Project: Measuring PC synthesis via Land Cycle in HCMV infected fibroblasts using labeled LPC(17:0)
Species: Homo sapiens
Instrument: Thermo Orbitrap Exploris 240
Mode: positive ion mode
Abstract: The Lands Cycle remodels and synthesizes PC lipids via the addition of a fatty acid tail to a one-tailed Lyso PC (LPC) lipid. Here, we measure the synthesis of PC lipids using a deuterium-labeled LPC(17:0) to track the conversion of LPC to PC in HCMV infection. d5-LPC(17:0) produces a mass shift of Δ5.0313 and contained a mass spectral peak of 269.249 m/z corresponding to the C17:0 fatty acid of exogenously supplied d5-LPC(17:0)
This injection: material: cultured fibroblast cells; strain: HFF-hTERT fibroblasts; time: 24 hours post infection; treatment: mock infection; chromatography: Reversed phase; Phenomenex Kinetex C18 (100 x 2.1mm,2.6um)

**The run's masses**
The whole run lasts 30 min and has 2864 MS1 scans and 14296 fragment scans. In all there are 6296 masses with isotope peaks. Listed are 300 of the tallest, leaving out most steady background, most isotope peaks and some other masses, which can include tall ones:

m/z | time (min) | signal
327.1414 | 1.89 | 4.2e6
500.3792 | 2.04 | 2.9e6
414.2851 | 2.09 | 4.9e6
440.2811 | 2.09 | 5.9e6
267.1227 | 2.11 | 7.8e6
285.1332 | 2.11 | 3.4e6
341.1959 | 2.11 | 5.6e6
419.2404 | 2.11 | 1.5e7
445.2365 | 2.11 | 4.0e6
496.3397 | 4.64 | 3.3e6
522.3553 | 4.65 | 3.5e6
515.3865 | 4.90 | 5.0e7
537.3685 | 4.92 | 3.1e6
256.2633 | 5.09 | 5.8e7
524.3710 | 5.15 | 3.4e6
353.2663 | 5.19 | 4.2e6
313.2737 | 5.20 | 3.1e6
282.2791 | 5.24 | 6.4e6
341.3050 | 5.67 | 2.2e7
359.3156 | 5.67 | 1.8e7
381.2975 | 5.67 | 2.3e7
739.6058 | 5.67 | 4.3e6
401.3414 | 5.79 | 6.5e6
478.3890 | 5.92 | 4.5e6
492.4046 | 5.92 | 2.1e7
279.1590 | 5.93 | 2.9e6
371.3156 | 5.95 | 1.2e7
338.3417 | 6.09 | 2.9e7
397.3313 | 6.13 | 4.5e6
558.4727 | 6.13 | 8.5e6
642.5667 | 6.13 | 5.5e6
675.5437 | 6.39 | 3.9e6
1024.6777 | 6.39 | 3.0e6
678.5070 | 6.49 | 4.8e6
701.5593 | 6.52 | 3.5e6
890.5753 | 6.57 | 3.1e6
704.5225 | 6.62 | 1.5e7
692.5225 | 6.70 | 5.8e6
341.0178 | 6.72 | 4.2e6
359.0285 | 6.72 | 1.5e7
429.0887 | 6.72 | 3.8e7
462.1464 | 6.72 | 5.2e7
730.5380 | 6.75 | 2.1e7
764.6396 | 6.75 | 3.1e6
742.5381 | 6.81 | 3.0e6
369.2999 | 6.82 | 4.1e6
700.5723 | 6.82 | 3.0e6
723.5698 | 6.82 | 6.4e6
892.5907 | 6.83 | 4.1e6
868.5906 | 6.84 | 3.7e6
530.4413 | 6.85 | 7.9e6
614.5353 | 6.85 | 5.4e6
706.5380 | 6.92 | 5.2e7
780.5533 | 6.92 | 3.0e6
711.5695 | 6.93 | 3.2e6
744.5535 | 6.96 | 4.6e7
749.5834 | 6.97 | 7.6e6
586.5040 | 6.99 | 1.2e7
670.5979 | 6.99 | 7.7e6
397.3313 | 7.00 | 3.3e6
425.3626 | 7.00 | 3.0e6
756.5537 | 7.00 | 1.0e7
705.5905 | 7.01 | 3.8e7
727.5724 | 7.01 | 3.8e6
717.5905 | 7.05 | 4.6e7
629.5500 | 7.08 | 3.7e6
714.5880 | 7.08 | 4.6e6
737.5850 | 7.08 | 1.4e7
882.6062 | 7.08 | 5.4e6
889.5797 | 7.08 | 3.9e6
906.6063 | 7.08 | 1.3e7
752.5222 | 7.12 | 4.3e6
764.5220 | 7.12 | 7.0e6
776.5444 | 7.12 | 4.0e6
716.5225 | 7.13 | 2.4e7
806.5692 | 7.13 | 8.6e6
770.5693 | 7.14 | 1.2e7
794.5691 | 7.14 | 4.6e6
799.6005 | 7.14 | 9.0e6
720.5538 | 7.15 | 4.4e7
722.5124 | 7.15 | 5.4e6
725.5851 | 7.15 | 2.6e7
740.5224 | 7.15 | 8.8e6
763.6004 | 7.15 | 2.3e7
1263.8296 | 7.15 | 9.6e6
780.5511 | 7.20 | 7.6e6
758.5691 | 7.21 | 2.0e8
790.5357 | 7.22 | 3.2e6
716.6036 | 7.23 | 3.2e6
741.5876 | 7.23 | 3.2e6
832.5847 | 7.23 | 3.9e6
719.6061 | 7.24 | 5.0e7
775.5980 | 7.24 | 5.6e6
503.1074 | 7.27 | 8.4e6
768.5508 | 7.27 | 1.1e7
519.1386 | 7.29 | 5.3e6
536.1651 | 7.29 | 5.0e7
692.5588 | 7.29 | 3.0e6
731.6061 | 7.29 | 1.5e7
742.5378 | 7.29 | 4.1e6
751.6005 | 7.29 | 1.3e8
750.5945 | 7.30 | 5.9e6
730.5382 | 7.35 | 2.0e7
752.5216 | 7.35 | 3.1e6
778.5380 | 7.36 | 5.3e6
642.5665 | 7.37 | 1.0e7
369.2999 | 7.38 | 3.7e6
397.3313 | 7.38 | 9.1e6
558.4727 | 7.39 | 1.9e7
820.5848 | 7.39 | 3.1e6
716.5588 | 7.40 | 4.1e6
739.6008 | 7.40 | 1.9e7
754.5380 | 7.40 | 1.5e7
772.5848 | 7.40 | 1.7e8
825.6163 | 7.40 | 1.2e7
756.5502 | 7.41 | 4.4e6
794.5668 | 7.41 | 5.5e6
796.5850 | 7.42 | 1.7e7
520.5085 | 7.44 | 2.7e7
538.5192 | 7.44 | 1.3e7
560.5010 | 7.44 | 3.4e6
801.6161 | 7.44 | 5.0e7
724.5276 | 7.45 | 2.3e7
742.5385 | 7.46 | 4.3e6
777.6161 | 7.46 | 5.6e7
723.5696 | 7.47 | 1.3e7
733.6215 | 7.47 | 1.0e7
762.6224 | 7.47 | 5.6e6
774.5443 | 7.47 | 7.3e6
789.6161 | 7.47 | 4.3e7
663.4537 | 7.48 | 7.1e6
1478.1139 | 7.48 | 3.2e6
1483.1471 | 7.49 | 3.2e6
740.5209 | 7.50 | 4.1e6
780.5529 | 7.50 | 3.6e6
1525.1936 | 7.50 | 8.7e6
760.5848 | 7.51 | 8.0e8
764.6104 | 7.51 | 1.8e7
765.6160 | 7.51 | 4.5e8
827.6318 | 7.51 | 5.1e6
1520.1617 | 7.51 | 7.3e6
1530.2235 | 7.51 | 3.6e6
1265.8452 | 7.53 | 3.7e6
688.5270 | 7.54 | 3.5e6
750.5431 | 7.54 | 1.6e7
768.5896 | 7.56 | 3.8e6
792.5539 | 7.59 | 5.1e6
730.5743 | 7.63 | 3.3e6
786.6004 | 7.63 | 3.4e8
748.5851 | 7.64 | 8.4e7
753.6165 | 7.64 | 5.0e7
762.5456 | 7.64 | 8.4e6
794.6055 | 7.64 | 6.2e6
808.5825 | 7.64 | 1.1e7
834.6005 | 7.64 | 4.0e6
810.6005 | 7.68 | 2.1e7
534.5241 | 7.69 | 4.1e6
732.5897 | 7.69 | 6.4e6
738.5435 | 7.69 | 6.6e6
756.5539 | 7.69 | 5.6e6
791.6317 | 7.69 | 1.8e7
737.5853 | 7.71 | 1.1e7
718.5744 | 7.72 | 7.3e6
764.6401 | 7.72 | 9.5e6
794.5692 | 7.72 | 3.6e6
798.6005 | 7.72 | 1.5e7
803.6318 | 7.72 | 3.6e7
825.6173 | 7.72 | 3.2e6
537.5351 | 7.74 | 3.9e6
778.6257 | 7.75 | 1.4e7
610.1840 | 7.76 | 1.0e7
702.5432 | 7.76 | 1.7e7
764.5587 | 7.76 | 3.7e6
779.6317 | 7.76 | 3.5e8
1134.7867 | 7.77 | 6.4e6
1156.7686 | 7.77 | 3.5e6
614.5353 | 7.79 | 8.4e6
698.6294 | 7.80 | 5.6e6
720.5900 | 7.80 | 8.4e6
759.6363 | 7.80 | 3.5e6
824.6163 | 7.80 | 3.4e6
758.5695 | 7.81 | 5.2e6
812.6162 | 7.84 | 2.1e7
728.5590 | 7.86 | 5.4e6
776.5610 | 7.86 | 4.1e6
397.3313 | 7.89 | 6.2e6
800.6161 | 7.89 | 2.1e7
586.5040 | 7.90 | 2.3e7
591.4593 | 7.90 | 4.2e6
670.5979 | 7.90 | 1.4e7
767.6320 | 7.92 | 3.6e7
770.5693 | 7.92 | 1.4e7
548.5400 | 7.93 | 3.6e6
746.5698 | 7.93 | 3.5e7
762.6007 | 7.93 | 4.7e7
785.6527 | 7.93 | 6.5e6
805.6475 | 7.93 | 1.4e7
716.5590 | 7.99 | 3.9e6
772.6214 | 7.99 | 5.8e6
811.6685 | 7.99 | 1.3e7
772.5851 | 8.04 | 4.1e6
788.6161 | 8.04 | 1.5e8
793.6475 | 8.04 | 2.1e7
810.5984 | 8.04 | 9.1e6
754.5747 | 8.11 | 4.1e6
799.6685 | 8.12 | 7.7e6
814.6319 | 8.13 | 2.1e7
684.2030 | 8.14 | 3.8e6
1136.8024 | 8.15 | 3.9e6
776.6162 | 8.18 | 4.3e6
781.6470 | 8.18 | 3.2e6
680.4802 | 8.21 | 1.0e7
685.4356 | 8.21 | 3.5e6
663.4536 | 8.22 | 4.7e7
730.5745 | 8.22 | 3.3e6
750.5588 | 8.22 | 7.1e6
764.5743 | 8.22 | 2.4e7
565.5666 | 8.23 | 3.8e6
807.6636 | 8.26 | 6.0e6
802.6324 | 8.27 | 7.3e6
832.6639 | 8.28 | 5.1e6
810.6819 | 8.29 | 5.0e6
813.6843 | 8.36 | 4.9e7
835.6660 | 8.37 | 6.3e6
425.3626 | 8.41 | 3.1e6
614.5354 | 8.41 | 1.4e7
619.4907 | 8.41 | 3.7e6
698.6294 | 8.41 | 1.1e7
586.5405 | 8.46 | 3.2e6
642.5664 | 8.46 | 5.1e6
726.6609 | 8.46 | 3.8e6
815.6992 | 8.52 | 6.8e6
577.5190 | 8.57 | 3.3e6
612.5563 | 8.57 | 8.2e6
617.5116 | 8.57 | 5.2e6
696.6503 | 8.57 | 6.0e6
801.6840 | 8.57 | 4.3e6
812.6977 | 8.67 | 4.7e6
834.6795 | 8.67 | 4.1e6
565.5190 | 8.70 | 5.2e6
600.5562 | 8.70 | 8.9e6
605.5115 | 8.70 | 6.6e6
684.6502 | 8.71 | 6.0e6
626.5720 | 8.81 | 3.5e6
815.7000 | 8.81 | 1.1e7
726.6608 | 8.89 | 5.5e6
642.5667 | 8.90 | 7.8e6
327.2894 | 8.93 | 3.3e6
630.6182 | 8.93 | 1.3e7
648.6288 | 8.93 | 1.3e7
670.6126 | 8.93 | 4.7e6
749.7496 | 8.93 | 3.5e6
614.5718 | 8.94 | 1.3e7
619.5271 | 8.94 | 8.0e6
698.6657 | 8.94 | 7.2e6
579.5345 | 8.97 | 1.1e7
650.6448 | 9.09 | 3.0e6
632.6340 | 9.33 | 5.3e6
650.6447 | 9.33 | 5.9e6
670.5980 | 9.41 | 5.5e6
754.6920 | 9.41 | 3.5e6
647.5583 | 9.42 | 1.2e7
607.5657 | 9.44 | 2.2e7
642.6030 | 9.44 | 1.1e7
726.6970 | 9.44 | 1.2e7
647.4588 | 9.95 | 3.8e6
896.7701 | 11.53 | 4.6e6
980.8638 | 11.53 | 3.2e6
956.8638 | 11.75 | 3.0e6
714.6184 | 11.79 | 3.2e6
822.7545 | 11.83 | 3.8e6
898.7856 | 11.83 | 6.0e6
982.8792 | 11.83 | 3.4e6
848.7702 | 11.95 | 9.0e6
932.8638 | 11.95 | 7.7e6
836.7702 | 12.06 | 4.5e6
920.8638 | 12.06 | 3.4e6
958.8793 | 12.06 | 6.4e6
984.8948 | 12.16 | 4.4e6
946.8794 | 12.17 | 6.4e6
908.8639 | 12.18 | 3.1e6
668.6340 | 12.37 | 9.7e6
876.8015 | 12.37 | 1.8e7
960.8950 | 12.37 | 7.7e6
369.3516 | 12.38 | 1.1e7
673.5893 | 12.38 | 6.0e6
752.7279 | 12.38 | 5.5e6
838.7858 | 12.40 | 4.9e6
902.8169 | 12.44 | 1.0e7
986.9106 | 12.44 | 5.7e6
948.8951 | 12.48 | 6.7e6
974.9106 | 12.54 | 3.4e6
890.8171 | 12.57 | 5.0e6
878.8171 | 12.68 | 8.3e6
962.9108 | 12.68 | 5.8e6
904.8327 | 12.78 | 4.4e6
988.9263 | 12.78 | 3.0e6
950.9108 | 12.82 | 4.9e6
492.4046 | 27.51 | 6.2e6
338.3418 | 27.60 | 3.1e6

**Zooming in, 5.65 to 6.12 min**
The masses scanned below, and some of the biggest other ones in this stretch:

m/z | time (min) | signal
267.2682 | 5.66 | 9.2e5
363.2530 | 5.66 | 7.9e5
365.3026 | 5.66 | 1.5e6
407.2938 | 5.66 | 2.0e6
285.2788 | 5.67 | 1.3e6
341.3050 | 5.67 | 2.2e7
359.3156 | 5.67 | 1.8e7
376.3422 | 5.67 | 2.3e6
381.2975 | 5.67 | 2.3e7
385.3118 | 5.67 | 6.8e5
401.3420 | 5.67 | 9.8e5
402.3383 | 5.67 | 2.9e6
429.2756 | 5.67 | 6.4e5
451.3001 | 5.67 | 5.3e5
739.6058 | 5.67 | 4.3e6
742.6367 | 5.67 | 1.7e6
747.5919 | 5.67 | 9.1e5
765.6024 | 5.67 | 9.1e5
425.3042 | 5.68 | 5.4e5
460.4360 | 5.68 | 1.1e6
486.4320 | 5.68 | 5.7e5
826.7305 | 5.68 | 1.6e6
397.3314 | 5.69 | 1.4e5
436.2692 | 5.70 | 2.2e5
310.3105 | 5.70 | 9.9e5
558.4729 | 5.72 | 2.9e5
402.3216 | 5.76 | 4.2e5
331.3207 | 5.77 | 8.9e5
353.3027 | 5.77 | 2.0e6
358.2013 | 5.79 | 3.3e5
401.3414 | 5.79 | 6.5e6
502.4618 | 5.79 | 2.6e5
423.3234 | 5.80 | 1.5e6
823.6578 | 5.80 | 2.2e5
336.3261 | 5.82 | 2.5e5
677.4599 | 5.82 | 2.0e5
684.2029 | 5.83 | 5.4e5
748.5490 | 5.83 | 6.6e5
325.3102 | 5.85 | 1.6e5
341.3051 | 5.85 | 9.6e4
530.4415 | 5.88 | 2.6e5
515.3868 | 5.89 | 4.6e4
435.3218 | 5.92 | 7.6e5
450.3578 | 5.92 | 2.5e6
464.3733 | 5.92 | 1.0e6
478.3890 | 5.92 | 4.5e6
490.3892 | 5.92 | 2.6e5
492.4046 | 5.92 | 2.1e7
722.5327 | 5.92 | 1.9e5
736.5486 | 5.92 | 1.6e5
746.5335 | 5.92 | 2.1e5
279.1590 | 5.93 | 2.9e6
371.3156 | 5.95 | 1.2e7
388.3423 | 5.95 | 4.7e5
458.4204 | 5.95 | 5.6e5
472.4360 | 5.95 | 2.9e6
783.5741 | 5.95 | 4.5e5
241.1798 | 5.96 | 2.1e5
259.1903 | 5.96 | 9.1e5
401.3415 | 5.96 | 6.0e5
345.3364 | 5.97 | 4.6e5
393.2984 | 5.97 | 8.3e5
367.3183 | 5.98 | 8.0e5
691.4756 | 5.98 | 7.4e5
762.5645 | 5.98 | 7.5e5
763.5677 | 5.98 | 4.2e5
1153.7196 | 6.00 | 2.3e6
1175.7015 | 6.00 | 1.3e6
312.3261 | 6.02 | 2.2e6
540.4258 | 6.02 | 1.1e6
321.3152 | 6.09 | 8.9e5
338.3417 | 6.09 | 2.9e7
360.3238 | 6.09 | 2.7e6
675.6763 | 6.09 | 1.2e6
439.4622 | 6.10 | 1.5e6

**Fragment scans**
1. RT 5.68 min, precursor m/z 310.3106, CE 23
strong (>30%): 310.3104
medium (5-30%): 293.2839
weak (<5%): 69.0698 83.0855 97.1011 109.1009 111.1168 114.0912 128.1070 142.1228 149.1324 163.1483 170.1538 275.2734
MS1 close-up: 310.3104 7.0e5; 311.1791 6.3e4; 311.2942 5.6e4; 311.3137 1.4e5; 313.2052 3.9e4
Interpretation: Losses from the precursor: NH3 to 293.2839, H2O + NH3 to 275.2734. Tentatively the lipid FA 20:1 amide (C20H39NO, [M+H]+). Estimated probability 0.55.

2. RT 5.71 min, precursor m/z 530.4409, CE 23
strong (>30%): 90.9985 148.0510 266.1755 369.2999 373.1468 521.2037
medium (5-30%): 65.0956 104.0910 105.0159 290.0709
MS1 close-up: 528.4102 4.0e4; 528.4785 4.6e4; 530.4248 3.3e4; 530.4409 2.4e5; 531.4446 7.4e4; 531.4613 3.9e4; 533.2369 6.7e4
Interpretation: Tentative composition C30H60NO6+. This scan alone may not settle the call.

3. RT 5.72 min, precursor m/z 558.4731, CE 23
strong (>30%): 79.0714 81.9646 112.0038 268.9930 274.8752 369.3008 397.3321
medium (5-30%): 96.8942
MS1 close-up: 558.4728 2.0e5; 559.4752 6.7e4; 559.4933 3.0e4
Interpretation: Tentative composition C32H64NO6+. Estimated probability 0.63.

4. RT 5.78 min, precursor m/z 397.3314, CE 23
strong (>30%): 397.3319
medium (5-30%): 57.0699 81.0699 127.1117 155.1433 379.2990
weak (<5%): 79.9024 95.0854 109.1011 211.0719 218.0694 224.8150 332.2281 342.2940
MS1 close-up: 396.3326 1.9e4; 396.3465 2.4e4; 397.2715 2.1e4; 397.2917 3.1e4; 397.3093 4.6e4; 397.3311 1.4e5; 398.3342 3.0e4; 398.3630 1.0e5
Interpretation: Ion formula C24H45O4+; adduct and structure open. This scan alone may not settle the call. Estimated probability 0.98.

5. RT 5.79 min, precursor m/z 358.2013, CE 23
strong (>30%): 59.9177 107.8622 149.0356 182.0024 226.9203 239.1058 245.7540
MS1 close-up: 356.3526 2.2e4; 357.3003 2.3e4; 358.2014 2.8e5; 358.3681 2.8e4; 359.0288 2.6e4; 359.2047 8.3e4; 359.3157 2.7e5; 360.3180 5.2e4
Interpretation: Tentative composition C21H28NO4+. This scan alone may not settle the call.

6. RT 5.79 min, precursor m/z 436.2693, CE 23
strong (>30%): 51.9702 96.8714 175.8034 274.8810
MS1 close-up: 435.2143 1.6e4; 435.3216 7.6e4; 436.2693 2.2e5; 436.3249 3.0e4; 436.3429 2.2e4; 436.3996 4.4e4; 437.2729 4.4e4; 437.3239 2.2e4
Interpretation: Tentative composition C24H38NO6+. Another ion of the same compound would help confirm this. Some main peaks are unassigned, so the spectrum may be mixed.

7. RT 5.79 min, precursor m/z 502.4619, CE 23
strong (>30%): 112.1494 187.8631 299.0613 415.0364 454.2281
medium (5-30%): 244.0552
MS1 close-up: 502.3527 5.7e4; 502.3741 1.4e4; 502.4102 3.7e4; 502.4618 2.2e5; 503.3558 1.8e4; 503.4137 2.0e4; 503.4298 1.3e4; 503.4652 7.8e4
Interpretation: Reads as siloxane background ion. This scan alone may not settle the call. Estimated probability 0.93.

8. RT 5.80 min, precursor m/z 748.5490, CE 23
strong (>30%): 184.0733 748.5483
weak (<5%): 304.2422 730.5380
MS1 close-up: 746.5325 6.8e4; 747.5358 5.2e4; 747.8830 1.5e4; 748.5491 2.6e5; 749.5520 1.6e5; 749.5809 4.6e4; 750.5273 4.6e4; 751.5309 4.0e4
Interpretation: Tentative composition C40H79NO9P+. Estimated probability 0.67. Likely class: Glycerophospholipids.

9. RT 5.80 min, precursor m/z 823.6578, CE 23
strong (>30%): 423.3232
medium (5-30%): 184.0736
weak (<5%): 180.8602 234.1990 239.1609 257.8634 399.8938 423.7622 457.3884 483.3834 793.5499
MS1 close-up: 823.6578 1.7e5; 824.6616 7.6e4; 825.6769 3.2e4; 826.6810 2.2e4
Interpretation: Tentative composition C54H88NaO4+. Estimated probability 0.81.

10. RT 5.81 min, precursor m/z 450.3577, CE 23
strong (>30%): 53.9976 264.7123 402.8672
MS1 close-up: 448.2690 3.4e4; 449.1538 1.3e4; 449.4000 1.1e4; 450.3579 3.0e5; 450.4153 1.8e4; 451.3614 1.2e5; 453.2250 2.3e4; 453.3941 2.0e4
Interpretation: Tentative composition C27H48NO4+.

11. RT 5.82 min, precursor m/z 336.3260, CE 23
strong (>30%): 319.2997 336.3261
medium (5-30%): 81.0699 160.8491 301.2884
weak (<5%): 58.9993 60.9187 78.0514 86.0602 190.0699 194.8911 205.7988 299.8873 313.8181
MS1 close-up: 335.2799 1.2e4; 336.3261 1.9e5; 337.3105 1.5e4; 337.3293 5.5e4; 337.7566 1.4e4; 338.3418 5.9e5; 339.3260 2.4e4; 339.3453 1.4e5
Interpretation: Losses from the precursor: NH3 to 319.2997, H2O + NH3 to 301.2884. Tentative composition C22H42NO+. Estimated probability 0.87.

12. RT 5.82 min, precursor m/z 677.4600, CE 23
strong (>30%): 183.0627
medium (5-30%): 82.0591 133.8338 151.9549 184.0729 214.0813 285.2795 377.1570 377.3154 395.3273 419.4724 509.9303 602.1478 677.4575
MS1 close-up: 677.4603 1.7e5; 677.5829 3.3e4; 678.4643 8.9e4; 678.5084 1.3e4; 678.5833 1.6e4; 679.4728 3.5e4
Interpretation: Ranked ion formulas (unconfirmed): C37H66NaO9+, score 0.38.

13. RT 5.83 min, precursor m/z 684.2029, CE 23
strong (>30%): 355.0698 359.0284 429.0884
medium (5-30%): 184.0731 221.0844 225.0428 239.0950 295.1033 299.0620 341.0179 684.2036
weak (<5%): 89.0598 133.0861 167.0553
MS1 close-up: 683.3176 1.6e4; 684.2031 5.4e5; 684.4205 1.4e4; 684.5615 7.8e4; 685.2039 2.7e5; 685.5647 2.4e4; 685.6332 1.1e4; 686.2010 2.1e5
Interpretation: Reads as siloxane background ion. Estimated probability 0.95.

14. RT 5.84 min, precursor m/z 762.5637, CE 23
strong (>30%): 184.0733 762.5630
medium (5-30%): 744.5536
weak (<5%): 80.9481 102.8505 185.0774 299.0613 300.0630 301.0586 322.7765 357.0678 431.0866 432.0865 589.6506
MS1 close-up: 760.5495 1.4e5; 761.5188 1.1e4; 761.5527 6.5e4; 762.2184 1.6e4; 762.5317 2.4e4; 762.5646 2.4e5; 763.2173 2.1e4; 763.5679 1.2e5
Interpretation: Tentatively the lipid PC 33:1;O (C41H80NO9P, [M+H]+). Estimated probability 0.80.

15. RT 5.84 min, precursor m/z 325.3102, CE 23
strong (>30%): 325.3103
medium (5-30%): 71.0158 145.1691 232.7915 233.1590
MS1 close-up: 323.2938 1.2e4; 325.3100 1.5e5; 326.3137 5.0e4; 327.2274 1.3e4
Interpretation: Tentative composition C21H41O2+. Another ion of the same compound would help confirm this.

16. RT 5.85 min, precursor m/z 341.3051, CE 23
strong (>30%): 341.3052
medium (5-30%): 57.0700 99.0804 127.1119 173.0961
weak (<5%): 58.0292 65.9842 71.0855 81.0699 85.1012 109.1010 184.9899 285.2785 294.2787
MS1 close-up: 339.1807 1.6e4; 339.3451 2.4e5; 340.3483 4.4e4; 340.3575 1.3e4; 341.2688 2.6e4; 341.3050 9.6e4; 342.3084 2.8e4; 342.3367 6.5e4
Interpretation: Ion formula C21H41O3+; adduct and structure open. Estimated probability 1.00. Likely class: Glycerolipids.

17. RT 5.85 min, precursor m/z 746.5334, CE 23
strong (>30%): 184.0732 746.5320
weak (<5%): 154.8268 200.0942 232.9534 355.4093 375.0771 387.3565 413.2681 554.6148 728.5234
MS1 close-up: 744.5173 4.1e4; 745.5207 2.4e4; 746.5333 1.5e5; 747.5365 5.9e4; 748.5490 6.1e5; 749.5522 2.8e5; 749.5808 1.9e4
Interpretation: Probably PC 32:2;O, C40H76NO9P, as [M+H]+. Estimated probability 0.71.

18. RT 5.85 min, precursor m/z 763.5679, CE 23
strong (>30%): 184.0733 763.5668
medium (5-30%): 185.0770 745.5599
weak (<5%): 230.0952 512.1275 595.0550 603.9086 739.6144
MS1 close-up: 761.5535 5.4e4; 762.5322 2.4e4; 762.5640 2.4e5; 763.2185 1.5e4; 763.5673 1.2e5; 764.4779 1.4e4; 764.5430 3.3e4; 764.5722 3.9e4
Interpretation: Probably PS O-35:1, C41H80NO9P, as [M+H]+. The selected precursor is its M+1 isotope peak. Estimated probability 0.77.

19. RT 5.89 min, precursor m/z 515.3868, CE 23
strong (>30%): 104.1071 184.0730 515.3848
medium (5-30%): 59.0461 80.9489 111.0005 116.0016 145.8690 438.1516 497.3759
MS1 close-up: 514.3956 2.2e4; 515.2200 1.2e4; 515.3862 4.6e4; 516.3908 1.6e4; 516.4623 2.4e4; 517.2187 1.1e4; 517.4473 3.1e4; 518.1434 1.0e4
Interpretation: Losses from the precursor: H2O to 497.3759.

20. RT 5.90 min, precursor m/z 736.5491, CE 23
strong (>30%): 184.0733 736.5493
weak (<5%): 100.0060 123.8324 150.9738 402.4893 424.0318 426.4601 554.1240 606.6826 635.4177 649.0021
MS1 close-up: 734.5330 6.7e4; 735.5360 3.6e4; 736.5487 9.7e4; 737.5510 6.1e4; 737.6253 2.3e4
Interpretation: Tentatively the lipid PS O-33:0 (C39H78NO9P, [M+H]+). Estimated probability 0.57.

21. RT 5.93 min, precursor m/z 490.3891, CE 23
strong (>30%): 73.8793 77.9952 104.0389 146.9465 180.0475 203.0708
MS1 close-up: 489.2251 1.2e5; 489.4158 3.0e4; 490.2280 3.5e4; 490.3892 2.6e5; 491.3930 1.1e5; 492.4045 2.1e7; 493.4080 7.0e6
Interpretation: Tentative composition C30H52NO4+.

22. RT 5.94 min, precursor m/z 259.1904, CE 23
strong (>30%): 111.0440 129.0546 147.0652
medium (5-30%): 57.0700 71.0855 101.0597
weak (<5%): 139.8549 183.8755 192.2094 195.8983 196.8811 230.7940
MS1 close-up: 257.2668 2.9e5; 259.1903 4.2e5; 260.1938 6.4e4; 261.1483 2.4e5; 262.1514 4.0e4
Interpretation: [M+H]+ of C14H26O4; probably Mono(2-ethylhexyl) adipate, CCCCC(CC)COC(=O)CCCCC(=O)O or a near isomer. Estimated probability 0.81.
Chance of each structure for C14H26O4 [M+H]+: 40% Mono(2-ethylhexyl) adipate, CCCCC(CC)COC(=O)CCCCC(=O)O | 4% Diisobutyl adipate, CC(C)COC(=O)CCCCC(=O)OCC(C)C | 56% none of these

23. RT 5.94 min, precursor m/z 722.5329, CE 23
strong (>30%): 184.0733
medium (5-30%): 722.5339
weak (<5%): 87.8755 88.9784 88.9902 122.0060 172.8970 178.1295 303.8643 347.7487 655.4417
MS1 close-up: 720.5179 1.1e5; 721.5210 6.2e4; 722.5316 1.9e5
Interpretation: Tentative composition C38H77NO9P+. Estimated probability 0.63.

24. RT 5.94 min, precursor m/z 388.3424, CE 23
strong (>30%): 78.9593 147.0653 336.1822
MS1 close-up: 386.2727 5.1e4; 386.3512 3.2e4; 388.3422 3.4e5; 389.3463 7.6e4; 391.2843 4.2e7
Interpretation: Tentative composition C22H46NO4+. Another ion of the same compound would help confirm this.

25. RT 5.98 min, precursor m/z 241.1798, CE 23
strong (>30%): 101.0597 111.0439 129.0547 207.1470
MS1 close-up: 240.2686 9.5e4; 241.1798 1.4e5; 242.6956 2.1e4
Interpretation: Ion formula C14H25O3+; adduct and structure open. Estimated probability 1.00.

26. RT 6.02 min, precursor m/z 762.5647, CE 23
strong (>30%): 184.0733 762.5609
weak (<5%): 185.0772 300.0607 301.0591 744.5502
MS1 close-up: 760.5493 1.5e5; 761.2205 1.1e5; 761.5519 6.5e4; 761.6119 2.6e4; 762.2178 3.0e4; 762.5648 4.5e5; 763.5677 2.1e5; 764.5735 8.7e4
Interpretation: Tentatively the lipid PC 33:1;O (C41H80NO9P, [M+H]+). Estimated probability 0.81.

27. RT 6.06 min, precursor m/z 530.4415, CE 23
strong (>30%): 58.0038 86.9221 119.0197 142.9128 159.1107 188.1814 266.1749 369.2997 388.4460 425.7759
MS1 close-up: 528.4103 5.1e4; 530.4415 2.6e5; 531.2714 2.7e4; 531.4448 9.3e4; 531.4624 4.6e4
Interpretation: Tentative composition C30H60NO6+. This scan alone may not settle the call. Some main peaks are unassigned, so the spectrum may be mixed.

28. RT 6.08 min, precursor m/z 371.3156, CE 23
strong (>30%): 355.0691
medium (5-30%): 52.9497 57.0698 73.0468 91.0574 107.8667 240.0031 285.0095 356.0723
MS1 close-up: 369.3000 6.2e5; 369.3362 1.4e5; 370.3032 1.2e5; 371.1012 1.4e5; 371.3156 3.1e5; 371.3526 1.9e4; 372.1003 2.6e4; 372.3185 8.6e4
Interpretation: Reads as siloxane background ion. Estimated probability 0.95.

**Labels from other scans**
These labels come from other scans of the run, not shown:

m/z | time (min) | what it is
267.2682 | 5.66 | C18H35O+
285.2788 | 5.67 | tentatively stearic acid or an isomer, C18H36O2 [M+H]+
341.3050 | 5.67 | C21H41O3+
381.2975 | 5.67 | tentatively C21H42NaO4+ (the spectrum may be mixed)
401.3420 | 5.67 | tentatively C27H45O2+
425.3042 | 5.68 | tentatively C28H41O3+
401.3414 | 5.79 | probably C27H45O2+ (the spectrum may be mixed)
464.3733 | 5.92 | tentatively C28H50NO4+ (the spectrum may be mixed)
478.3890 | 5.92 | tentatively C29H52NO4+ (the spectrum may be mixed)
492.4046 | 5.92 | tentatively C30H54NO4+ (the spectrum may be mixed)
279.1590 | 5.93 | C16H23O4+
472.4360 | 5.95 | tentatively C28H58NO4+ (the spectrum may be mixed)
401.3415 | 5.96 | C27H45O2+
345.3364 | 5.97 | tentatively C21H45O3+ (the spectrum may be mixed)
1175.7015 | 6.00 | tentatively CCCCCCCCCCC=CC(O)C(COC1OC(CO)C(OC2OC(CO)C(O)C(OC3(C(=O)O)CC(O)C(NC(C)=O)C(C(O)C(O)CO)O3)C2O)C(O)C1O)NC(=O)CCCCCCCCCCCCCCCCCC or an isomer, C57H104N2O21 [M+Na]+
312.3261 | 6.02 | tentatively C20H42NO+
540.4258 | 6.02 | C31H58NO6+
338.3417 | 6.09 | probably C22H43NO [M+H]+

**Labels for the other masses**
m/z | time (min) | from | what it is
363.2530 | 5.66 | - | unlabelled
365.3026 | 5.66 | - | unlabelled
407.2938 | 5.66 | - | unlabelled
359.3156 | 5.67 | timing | probably [M+H]+ of the molecule that gives 381.2975 (tentatively C21H42O4)
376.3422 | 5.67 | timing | probably [M+NH4]+ of the molecule that gives 381.2975 (tentatively C21H42O4)
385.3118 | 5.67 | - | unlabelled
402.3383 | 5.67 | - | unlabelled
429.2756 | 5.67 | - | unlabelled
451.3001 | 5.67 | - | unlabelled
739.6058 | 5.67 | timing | probably [2M+Na]+ of the molecule that gives 381.2975 (tentatively C21H42O4)
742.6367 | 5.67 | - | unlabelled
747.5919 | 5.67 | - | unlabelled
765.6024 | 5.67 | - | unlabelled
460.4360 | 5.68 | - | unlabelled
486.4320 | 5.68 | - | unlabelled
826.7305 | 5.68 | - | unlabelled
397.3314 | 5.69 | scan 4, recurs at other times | probably C24H45O4+ (perhaps background, or a peak's tail)
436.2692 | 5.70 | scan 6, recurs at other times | tentatively C24H38NO6+ (the spectrum may be mixed) (perhaps background, or a peak's tail)
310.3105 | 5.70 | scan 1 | tentatively FA 20:1 amide, C20H39NO [M+H]+, usually a lab contaminant
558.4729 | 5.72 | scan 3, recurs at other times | tentatively C32H64NO6+ (perhaps background, or a peak's tail)
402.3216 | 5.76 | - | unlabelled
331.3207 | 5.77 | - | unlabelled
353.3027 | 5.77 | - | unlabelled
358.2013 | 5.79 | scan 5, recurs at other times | tentatively C21H28NO4+ (perhaps background, or a peak's tail)
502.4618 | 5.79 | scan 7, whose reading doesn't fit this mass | unlabelled
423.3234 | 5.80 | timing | probably [M+Na]+ of the molecule that gives 401.3414 (C27H44O2)
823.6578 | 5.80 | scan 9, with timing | probably [2M+Na]+ of the molecule that gives 401.3414 (C27H44O2)
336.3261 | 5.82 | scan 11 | tentatively C22H42NO+
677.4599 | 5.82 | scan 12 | unlabelled
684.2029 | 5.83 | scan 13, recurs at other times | probably a siloxane background ion (perhaps background, or a peak's tail)
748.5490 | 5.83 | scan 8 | tentatively C40H79NO9P+
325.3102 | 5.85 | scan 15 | tentatively C21H41O2+
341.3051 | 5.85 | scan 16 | C21H41O3+
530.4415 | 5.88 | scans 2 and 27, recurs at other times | tentatively C30H60NO6+ (perhaps background, or a peak's tail)
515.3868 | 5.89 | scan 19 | unlabelled
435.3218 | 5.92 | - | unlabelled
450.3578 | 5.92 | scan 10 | tentatively C27H48NO4+
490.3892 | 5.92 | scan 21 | tentatively C30H52NO4+
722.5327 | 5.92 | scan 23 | tentatively C38H77NO9P+
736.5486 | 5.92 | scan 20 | tentatively PS O-33:0, C39H78NO9P [M+H]+
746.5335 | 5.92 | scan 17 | likely PC 32:2;O, C40H76NO9P [M+H]+
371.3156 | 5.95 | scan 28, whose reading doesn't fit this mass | unlabelled
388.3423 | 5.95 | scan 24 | tentatively C22H46NO4+
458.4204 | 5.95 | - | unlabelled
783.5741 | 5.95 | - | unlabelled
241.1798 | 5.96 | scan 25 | C14H25O3+
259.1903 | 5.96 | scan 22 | likely Mono(2-ethylhexyl) adipate or an isomer, C14H26O4 [M+H]+, usually a lab contaminant
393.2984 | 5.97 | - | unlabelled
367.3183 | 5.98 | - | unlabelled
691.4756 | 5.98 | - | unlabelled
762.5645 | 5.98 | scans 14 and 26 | tentatively PC 33:1;O, C41H80NO9P [M+H]+
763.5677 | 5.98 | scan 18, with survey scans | probably an isotope peak of 762.5645
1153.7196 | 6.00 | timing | probably [M+H]+ of the molecule that gives 1175.7015 (C57H104N2O21)
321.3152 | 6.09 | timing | probably [M+H-NH3]+ of the molecule that gives 338.3417 (C22H43NO)
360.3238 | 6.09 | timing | probably [M+Na]+ of the molecule that gives 338.3417 (C22H43NO)
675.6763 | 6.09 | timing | probably [2M+H]+ of the molecule that gives 338.3417 (C22H43NO)
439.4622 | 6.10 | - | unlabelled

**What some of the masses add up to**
- At 5.67 min, 4 masses probably come from one molecule, C21H42O4: 381.2975 [M+Na]+, 359.3156 [M+H]+, 376.3422 [M+NH4]+ and 739.6058 [2M+Na]+.
- At 5.79 min, 3 masses probably come from one molecule, C27H44O2: 401.3414 [M+H]+, 423.3234 [M+Na]+ and 823.6578 [2M+Na]+.
- At 6.00 min, 2 masses probably come from one molecule, tentatively CCCCCCCCCCC=CC(O)C(COC1OC(CO)C(OC2OC(CO)C(O)C(OC3(C(=O)O)CC(O)C(NC(C)=O)C(C(O)C(O)CO)O3)C2O)C(O)C1O)NC(=O)CCCCCCCCCCCCCCCCCC or an isomer (C57H104N2O21): 1175.7015 [M+Na]+ and 1153.7196 [M+H]+.
- At 6.09 min, 4 masses probably come from one molecule, C22H43NO: 338.3417 [M+H]+, 360.3238 [M+Na]+, 675.6763 [2M+H]+ and 321.3152 [M+H-NH3]+.